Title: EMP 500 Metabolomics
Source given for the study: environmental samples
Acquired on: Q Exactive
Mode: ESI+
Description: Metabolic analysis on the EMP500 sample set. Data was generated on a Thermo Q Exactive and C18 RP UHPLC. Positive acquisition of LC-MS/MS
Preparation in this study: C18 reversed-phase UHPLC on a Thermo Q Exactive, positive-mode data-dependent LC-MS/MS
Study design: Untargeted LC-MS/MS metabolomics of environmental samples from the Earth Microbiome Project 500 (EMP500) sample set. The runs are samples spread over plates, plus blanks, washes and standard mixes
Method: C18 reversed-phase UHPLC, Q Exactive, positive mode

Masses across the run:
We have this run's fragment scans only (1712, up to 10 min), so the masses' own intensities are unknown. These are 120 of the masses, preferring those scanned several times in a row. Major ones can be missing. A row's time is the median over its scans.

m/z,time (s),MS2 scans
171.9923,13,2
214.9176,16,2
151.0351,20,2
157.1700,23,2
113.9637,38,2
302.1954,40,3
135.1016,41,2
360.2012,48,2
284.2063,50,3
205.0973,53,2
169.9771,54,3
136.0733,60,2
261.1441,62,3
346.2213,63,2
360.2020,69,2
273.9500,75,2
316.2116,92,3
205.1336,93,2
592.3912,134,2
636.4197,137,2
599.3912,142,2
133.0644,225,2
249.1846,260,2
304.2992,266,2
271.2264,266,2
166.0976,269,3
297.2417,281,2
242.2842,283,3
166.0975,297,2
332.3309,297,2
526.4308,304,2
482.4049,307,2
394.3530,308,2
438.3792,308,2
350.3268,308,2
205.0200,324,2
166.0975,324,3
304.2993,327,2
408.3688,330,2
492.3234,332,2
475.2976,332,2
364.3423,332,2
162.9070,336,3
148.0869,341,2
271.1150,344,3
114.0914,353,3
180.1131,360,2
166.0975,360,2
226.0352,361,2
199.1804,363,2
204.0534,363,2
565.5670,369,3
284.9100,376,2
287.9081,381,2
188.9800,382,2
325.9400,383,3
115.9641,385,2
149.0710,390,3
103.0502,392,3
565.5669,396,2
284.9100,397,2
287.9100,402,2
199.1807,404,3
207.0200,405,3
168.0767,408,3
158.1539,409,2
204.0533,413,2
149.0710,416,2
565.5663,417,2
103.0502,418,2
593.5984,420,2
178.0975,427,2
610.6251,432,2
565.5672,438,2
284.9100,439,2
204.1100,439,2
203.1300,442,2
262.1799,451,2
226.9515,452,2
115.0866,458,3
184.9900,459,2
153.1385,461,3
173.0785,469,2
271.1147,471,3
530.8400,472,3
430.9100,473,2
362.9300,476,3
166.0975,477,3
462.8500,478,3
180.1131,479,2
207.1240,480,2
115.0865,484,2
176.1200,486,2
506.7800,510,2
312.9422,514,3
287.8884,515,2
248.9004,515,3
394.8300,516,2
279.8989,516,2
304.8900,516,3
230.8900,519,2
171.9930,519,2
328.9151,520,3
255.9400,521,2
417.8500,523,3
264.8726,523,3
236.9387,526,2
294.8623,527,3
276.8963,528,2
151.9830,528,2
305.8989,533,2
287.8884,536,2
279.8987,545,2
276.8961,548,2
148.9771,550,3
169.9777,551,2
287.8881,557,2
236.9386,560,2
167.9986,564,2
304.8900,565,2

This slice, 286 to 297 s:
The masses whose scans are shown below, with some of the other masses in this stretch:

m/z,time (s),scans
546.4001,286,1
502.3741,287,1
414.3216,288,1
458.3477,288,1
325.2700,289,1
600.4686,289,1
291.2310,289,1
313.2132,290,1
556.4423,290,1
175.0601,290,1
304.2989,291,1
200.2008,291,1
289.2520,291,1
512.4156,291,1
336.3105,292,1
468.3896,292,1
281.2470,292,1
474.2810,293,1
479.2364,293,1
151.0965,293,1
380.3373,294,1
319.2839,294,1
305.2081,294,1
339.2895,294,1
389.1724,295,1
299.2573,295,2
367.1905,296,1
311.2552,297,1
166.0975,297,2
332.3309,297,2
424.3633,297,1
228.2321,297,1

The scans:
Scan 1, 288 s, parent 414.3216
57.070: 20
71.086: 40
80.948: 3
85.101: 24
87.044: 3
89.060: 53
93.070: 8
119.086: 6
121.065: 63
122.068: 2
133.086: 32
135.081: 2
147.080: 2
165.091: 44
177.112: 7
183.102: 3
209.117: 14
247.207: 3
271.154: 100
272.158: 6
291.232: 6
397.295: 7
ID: [M+NH4]+ of C23H40O5; a weak lead is nonoxynol 4, CCCCCCCCCc1ccc(OCCOCCOCCOCCO)cc1 or something close to it.
Assigned peaks:
m/z 57.070 C4H9+
m/z 71.086 C5H11+
m/z 85.101 C6H13+
m/z 93.070 C7H9+
m/z 119.086 C9H11+
m/z 121.065 C8H9O+
m/z 165.091 C10H13O2+
m/z 209.117 C12H17O3+
m/z 271.154 C14H23O5+
m/z 397.295 C23H41O5+ (loss of NH3)

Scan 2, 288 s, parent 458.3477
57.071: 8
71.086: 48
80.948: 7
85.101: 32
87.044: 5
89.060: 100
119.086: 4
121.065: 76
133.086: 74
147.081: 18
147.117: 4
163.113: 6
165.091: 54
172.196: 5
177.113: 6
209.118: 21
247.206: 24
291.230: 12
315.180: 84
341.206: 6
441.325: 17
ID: The ion is C25H48NO6+.
Assigned peaks:
m/z 57.071 C4H9+
m/z 71.086 C5H11+
m/z 85.101 C6H13+
m/z 87.044 C4H7O2+
m/z 119.086 C9H11+
m/z 121.065 C8H9O+
m/z 147.081 C10H11O+
m/z 147.117 C11H15+
m/z 163.113 C11H15O+
m/z 165.091 C10H13O2+
m/z 209.118 C12H17O3+
m/z 247.206 C17H27O+
m/z 315.180 C16H27O6+

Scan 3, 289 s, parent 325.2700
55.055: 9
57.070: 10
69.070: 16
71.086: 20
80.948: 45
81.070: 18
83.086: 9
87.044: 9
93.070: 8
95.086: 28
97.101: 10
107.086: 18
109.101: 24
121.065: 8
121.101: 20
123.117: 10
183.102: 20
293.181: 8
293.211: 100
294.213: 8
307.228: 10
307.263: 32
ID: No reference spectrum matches. No formula scored well. By mass alone: 123.117 C9H15+, 121.101 C9H13+, 109.101 C8H13+, 107.086 C8H11+, 97.101 C7H13+, 95.086 C7H11+, 93.070 C7H9+, 87.044 C4H7O2+, 83.086 C6H11+, 81.070 C6H9+, 71.086 C5H11+, 69.070 C5H9+, 57.070 C4H9+, 55.055 C4H7+.

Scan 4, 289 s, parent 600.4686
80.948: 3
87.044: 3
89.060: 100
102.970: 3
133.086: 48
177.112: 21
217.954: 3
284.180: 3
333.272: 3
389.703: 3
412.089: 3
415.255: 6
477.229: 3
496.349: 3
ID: [M+NH4]+ of C30H62O10; probably Polidocanol, CCCCCCCCCCCCOCCOCCOCCOCCOCCOCCOCCOCCOCCO or a near isomer. Likely class: Organooxygen compounds.
Assigned peaks:
m/z 89.060 C4H9O2+
m/z 133.086 C6H13O3+
m/z 177.112 C8H17O4+
m/z 415.255 C18H39O10+

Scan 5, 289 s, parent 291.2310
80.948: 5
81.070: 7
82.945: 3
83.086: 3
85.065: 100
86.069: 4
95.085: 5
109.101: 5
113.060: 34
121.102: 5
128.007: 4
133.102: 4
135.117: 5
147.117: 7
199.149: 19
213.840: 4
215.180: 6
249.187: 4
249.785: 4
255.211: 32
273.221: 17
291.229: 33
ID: The ion is C19H31O2+.
Assigned peaks:
m/z 81.070 C6H9+
m/z 85.065 C5H9O+
m/z 95.085 C7H11+
m/z 109.101 C8H13+
m/z 113.060 C6H9O2+
m/z 121.102 C9H13+
m/z 133.102 C10H13+
m/z 135.117 C10H15+
m/z 147.117 C11H15+
m/z 215.180 C16H23+ (loss of C3H8O2)
m/z 255.211 C19H27+ (loss of 2 H2O)
m/z 273.221 C19H29O+ (loss of H2O)
m/z 291.229 C19H31O2+ precursor

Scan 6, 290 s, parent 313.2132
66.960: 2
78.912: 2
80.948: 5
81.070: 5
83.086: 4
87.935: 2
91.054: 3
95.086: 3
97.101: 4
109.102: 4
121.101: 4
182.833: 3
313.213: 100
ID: The ion is C19H30NaO2+. Likely class: Fatty Acyls. This ion alone may not settle the call.
Assigned peaks:
m/z 81.070 C6H9+
m/z 83.086 C6H11+
m/z 91.054 C7H7+
m/z 95.086 C7H11+
m/z 97.101 C7H13+
m/z 109.102 C8H13+
m/z 121.101 C9H13+
m/z 313.213 C19H30NaO2+ precursor

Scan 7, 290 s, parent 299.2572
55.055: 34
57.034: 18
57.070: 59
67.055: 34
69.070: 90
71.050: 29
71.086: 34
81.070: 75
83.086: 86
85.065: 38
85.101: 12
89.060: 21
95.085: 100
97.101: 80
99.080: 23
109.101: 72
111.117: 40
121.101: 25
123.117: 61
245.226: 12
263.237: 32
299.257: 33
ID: The ion is C18H35O3+.
Assigned peaks:
m/z 55.055 C4H7+
m/z 57.034 C3H5O+
m/z 57.070 C4H9+
m/z 67.055 C5H7+
m/z 69.070 C5H9+
m/z 71.050 C4H7O+
m/z 71.086 C5H11+
m/z 81.070 C6H9+
m/z 83.086 C6H11+
m/z 85.065 C5H9O+
m/z 85.101 C6H13+
m/z 95.085 C7H11+
m/z 97.101 C7H13+
m/z 99.080 C6H11O+
m/z 109.101 C8H13+
m/z 111.117 C8H15+
m/z 121.101 C9H13+
m/z 123.117 C9H15+
m/z 245.226 C18H29+ (loss of 3 H2O)
m/z 263.237 C18H31O+ (loss of 2 H2O)
m/z 299.257 C18H35O3+ precursor

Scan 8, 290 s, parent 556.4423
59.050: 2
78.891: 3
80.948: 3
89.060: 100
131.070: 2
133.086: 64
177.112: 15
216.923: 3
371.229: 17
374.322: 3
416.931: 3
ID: [M+NH4]+ of C28H58O9; probably Octaethylene glycol monododecyl ether, CCCCCCCCCCCCOCCOCCOCCOCCOCCOCCOCCOCCO or a near isomer.
Assigned peaks:
m/z 89.060 C4H9O2+
m/z 133.086 C6H13O3+
m/z 177.112 C8H17O4+
m/z 371.229 C16H35O9+

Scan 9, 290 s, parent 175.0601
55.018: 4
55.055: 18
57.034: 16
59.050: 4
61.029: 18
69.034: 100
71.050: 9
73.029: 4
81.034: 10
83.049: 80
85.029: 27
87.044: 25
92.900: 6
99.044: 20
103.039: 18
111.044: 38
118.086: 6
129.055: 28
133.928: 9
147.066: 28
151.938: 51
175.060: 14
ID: C7H11O5+; most likely C7H10O5 as [M+H]+. No structure assigned.
Assigned peaks:
m/z 55.055 C4H7+
m/z 57.034 C3H5O+
m/z 61.029 C2H5O2+
m/z 69.034 C4H5O+
m/z 71.050 C4H7O+
m/z 73.029 C3H5O2+
m/z 81.034 C5H5O+ (loss of C2H6O4)
m/z 83.049 C5H7O+ (loss of C2H4O4)
m/z 85.029 C4H5O2+ (loss of C3H6O3)
m/z 87.044 C4H7O2+ (loss of C3H4O3)
m/z 99.044 C5H7O2+ (loss of C2H4O3)
m/z 103.039 C4H7O3+ (loss of C3H4O2)
m/z 111.044 C6H7O2+ (loss of CH2O2 + H2O)
m/z 129.055 C6H9O3+ (loss of CH2O2)
m/z 147.066 C6H11O4+ (loss of CO)
m/z 175.060 C7H11O5+ precursor
Ranked candidates:
O=COC1COC2C(O)COC12 as [M+H]+: 41%
[2-(3,4-dihydroxyoxolan-2-yl)-2-hydroxyethyl] formate, O=COCC(O)C1OCC(O)C1O as [M+H-H2O]+: 6%
3,5,10,11-tetraoxatricyclo[6.2.1.02,6]undecan-7-ol, OC1C2COC(O2)C2OCOC12 as [M+H]+: 6%
other: 47%

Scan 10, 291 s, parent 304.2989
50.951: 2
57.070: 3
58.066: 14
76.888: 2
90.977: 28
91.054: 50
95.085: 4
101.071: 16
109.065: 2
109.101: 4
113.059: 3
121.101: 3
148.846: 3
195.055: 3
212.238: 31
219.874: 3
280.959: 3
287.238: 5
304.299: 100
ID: [M]+ of C21H38N; probably Benzododecinium, CCCCCCCCCCCC[N+](C)(C)Cc1ccccc1 or a near isomer.
Assigned peaks:
m/z 57.070 C4H9+
m/z 58.066 C3H8N+
m/z 91.054 C7H7+
m/z 95.085 C7H11+
m/z 109.101 C8H13+
m/z 121.101 C9H13+
m/z 212.238 C14H30N+ (loss of C7H8)
m/z 304.299 C21H38N+ precursor

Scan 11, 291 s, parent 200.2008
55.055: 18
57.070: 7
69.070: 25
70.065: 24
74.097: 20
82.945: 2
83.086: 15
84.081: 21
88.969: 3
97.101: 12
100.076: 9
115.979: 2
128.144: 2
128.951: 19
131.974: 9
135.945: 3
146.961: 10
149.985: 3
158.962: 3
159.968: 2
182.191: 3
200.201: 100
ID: The ion is C12H26NO+.
Assigned peaks:
m/z 55.055 C4H7+
m/z 57.070 C4H9+
m/z 69.070 C5H9+
m/z 70.065 C4H8N+
m/z 74.097 C4H12N+
m/z 83.086 C6H11+
m/z 84.081 C5H10N+
m/z 97.101 C7H13+
m/z 100.076 C5H10NO+
m/z 128.144 C8H18N+ (loss of C4H8O)
m/z 182.191 C12H24N+ (loss of H2O)
m/z 200.201 C12H26NO+ precursor

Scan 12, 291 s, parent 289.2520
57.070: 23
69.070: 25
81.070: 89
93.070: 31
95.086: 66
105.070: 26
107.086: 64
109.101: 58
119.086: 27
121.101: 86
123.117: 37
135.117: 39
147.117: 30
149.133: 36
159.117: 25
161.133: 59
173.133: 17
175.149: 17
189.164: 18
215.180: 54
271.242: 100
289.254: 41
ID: C20H33O+; most likely C20H34O2 as [M+H-H2O]+. No structure assigned. Likely class: Fatty Acyls.
Assigned peaks:
m/z 57.070 C4H9+
m/z 69.070 C5H9+
m/z 81.070 C6H9+
m/z 93.070 C7H9+
m/z 95.086 C7H11+
m/z 105.070 C8H9+
m/z 107.086 C8H11+
m/z 109.101 C8H13+
m/z 119.086 C9H11+
m/z 121.101 C9H13+
m/z 123.117 C9H15+
m/z 135.117 C10H15+
m/z 147.117 C11H15+
m/z 149.133 C11H17+
m/z 159.117 C12H15+
m/z 161.133 C12H17+
m/z 173.133 C13H17+
m/z 175.149 C13H19+
m/z 189.164 C14H21+
m/z 215.180 C16H23+ (loss of C4H10O)
m/z 271.242 C20H31+ (loss of H2O)
m/z 289.254 C20H33O+ precursor

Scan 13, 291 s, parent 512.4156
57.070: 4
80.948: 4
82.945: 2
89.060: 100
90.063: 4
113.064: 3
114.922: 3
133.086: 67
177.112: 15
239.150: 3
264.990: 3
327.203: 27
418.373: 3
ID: C26H58NO8+; most likely C26H54O8 as [M+NH4]+. No structure assigned. Likely class: Organooxygen compounds.
Assigned peaks:
m/z 89.060 C4H9O2+
m/z 133.086 C6H13O3+
m/z 177.112 C8H17O4+
m/z 327.203 C14H31O8+

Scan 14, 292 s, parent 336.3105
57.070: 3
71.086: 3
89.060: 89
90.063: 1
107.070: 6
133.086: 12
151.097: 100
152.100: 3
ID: [M+NH4]+ of C18H38O4; probably Triethylene Glycol Monododecyl Ether, CCCCCCCCCCCCOCCOCCOCCO or a near isomer.
Assigned peaks:
m/z 107.070 C4H11O3+
m/z 151.097 C6H15O4+

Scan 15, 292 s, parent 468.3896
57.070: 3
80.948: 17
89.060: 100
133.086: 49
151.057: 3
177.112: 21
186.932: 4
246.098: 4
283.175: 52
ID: C24H54NO7+; most likely C24H50O7 as [M+NH4]+. No structure assigned.
Assigned peaks:
m/z 283.175 C12H27O7+
Ranked candidates for C24H50O7 [M+NH4]+:
Hexaethylene glycol monododecyl ether, CCCCCCCCCCCCOCCOCCOCCOCCOCCOCCO: 15%
CCCCCCCCCCC(C)OCCOCCOCCOCCOCCOCCO (in silico): 5%
CCCCCCCC(CCCC)OCCOCCOCCOCCOCCOCCO: 4%
other: 76%

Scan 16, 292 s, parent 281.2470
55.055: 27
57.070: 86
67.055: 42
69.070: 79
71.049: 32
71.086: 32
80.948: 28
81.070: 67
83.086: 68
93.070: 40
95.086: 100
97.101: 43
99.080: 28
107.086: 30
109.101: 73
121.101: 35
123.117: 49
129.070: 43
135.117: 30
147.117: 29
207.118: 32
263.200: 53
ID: The ion is C18H33O2+.
Assigned peaks:
m/z 55.055 C4H7+
m/z 57.070 C4H9+
m/z 67.055 C5H7+
m/z 69.070 C5H9+
m/z 71.049 C4H7O+
m/z 71.086 C5H11+
m/z 81.070 C6H9+
m/z 83.086 C6H11+
m/z 93.070 C7H9+
m/z 95.086 C7H11+
m/z 97.101 C7H13+
m/z 99.080 C6H11O+
m/z 107.086 C8H11+
m/z 109.101 C8H13+
m/z 121.101 C9H13+
m/z 123.117 C9H15+
m/z 135.117 C10H15+
m/z 147.117 C11H15+

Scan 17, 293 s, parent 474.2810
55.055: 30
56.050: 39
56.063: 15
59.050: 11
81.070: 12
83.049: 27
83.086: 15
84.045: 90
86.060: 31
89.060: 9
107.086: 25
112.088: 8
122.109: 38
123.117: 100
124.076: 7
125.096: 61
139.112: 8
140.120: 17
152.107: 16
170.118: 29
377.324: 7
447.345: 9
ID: C22H40N3O8+; most likely C22H36N2O8 as [M+NH4]+. No structure assigned. This ion alone may not settle the call.
Assigned peaks:
m/z 55.055 C4H7+
m/z 56.050 C3H6N+
m/z 59.050 C3H7O+
m/z 81.070 C6H9+
m/z 83.049 C5H7O+
m/z 83.086 C6H11+
m/z 84.045 C4H6NO+
m/z 86.060 C4H8NO+
m/z 89.060 C4H9O2+
m/z 107.086 C8H11+
m/z 123.117 C9H15+
m/z 124.076 C7H10NO+
m/z 125.096 C8H13O+
m/z 139.112 C9H15O+
m/z 152.107 C9H14NO+
m/z 170.118 C9H16NO2+

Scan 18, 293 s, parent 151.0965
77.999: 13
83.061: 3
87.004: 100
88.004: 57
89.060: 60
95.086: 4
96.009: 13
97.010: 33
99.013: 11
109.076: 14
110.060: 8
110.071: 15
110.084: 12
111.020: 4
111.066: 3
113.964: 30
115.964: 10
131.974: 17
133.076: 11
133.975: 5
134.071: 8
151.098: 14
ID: Tentative composition C6H15O4+. Some main peaks are unassigned, so the spectrum may be mixed.

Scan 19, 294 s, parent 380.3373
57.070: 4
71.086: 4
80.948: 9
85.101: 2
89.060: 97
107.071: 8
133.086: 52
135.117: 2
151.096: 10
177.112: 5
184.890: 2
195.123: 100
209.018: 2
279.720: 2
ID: [M+NH4]+ of C20H42O5; a weak lead is 3,6,9,12-Tetraoxatetracosan-1-ol, CCCCCCCCCCCCOCCOCCOCCOCCO or something close to it.
Assigned peaks:
m/z 107.071 C4H11O3+
m/z 151.096 C6H15O4+
m/z 195.123 C8H19O5+

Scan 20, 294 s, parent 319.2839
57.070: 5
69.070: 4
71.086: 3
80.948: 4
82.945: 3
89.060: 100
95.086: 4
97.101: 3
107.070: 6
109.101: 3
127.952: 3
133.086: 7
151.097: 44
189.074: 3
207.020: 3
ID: Appears at about the same time as scan 14, and together they fit one molecule, C18H38O4, as [M+NH4]+ there and [M+H]+ here. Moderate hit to Triethylene Glycol Monododecyl Ether, CCCCCCCCCCCCOCCOCCOCCO; C18H38O4 as [M+H]+. The formula is firmer than the structure. The spectrum does not place double bonds or branches.
Assigned peaks:
m/z 57.070 C4H9+
m/z 71.086 C5H11+
m/z 97.101 C7H13+
m/z 107.070 C4H11O3+
m/z 151.097 C6H15O4+

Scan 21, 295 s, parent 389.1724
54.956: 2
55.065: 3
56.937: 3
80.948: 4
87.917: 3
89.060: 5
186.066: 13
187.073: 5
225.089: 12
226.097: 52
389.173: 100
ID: C23H26NaO4+; most likely C23H26O4 as [M+Na]+. No structure assigned. This ion alone may not settle the call.
Assigned peaks:
m/z 186.066 C10H11NaO2+•
m/z 187.073 C10H12NaO2+
m/z 225.089 C13H14NaO2+
m/z 226.097 C13H15NaO2+•
m/z 389.173 C23H26NaO4+ precursor

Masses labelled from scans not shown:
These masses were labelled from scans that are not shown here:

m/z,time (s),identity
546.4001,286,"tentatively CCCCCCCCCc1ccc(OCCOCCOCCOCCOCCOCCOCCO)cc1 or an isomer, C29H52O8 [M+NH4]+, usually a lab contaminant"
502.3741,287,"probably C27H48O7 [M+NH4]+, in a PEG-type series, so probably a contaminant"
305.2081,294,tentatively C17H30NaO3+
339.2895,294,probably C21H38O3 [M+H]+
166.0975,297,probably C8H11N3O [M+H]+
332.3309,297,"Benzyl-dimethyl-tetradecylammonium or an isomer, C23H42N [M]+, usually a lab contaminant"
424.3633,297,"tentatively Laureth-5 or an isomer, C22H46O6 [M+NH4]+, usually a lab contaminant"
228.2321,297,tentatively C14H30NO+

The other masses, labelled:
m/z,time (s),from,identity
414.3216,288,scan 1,"tentatively nonoxynol 4 or an isomer, C23H40O5 [M+NH4]+, usually a lab contaminant"
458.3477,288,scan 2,"C25H48NO6+, in a PEG-type series, so probably a contaminant"
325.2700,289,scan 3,unknown
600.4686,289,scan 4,"likely Polidocanol or an isomer, C30H62O10 [M+NH4]+, usually a lab contaminant"
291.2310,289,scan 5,C19H31O2+
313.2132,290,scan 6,probably C19H30NaO2+
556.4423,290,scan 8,"likely Octaethylene glycol monododecyl ether or an isomer, C28H58O9 [M+NH4]+, usually a lab contaminant"
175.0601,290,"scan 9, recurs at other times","probably C7H10O5 [M+H]+ (perhaps background, or a peak's tail)"
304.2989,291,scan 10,"likely Benzododecinium or an isomer, C21H38N [M]+, usually a lab contaminant"
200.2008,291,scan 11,C12H26NO+
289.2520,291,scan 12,probably C20H34O2 [M+H-H2O]+
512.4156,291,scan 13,"probably C26H54O8 [M+NH4]+, in a PEG-type series, so probably a contaminant"
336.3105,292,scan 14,"likely Triethylene Glycol Monododecyl Ether or an isomer, C18H38O4 [M+NH4]+, usually a lab contaminant"
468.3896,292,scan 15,"probably C24H50O7 [M+NH4]+, in a PEG-type series, so probably a contaminant"
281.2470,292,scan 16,C18H33O2+
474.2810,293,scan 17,probably C22H36N2O8 [M+NH4]+
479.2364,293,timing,probably [M+Na]+ of the molecule that gives 474.2810 (C22H36N2O8)
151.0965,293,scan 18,tentatively C6H15O4+ (the spectrum may be mixed)
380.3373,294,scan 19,"tentatively 3,6,9,12-Tetraoxatetracosan-1-ol or an isomer, C20H42O5 [M+NH4]+, usually a lab contaminant"
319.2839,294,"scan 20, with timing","probably [M+H]+ of the molecule that gives 336.3105 (likely Triethylene Glycol Monododecyl Ether or an isomer), usually a lab contaminant"
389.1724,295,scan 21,probably C23H26O4 [M+Na]+
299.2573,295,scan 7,C18H35O3+
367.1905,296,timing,probably [M+H]+ of the molecule that gives 389.1724 (C23H26O4)
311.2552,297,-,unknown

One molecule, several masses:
- At 292 s, 2 masses probably come from one molecule, likely Triethylene Glycol Monododecyl Ether or an isomer (C18H38O4), usually a lab contaminant: 336.3105 [M+NH4]+ and 319.2839 [M+H]+.
- At 293 s, 2 masses probably come from one molecule, C22H36N2O8: 474.2810 [M+NH4]+ and 479.2364 [M+Na]+.
- At 295 s, 2 masses probably come from one molecule, C23H26O4: 389.1724 [M+Na]+ and 367.1905 [M+H]+.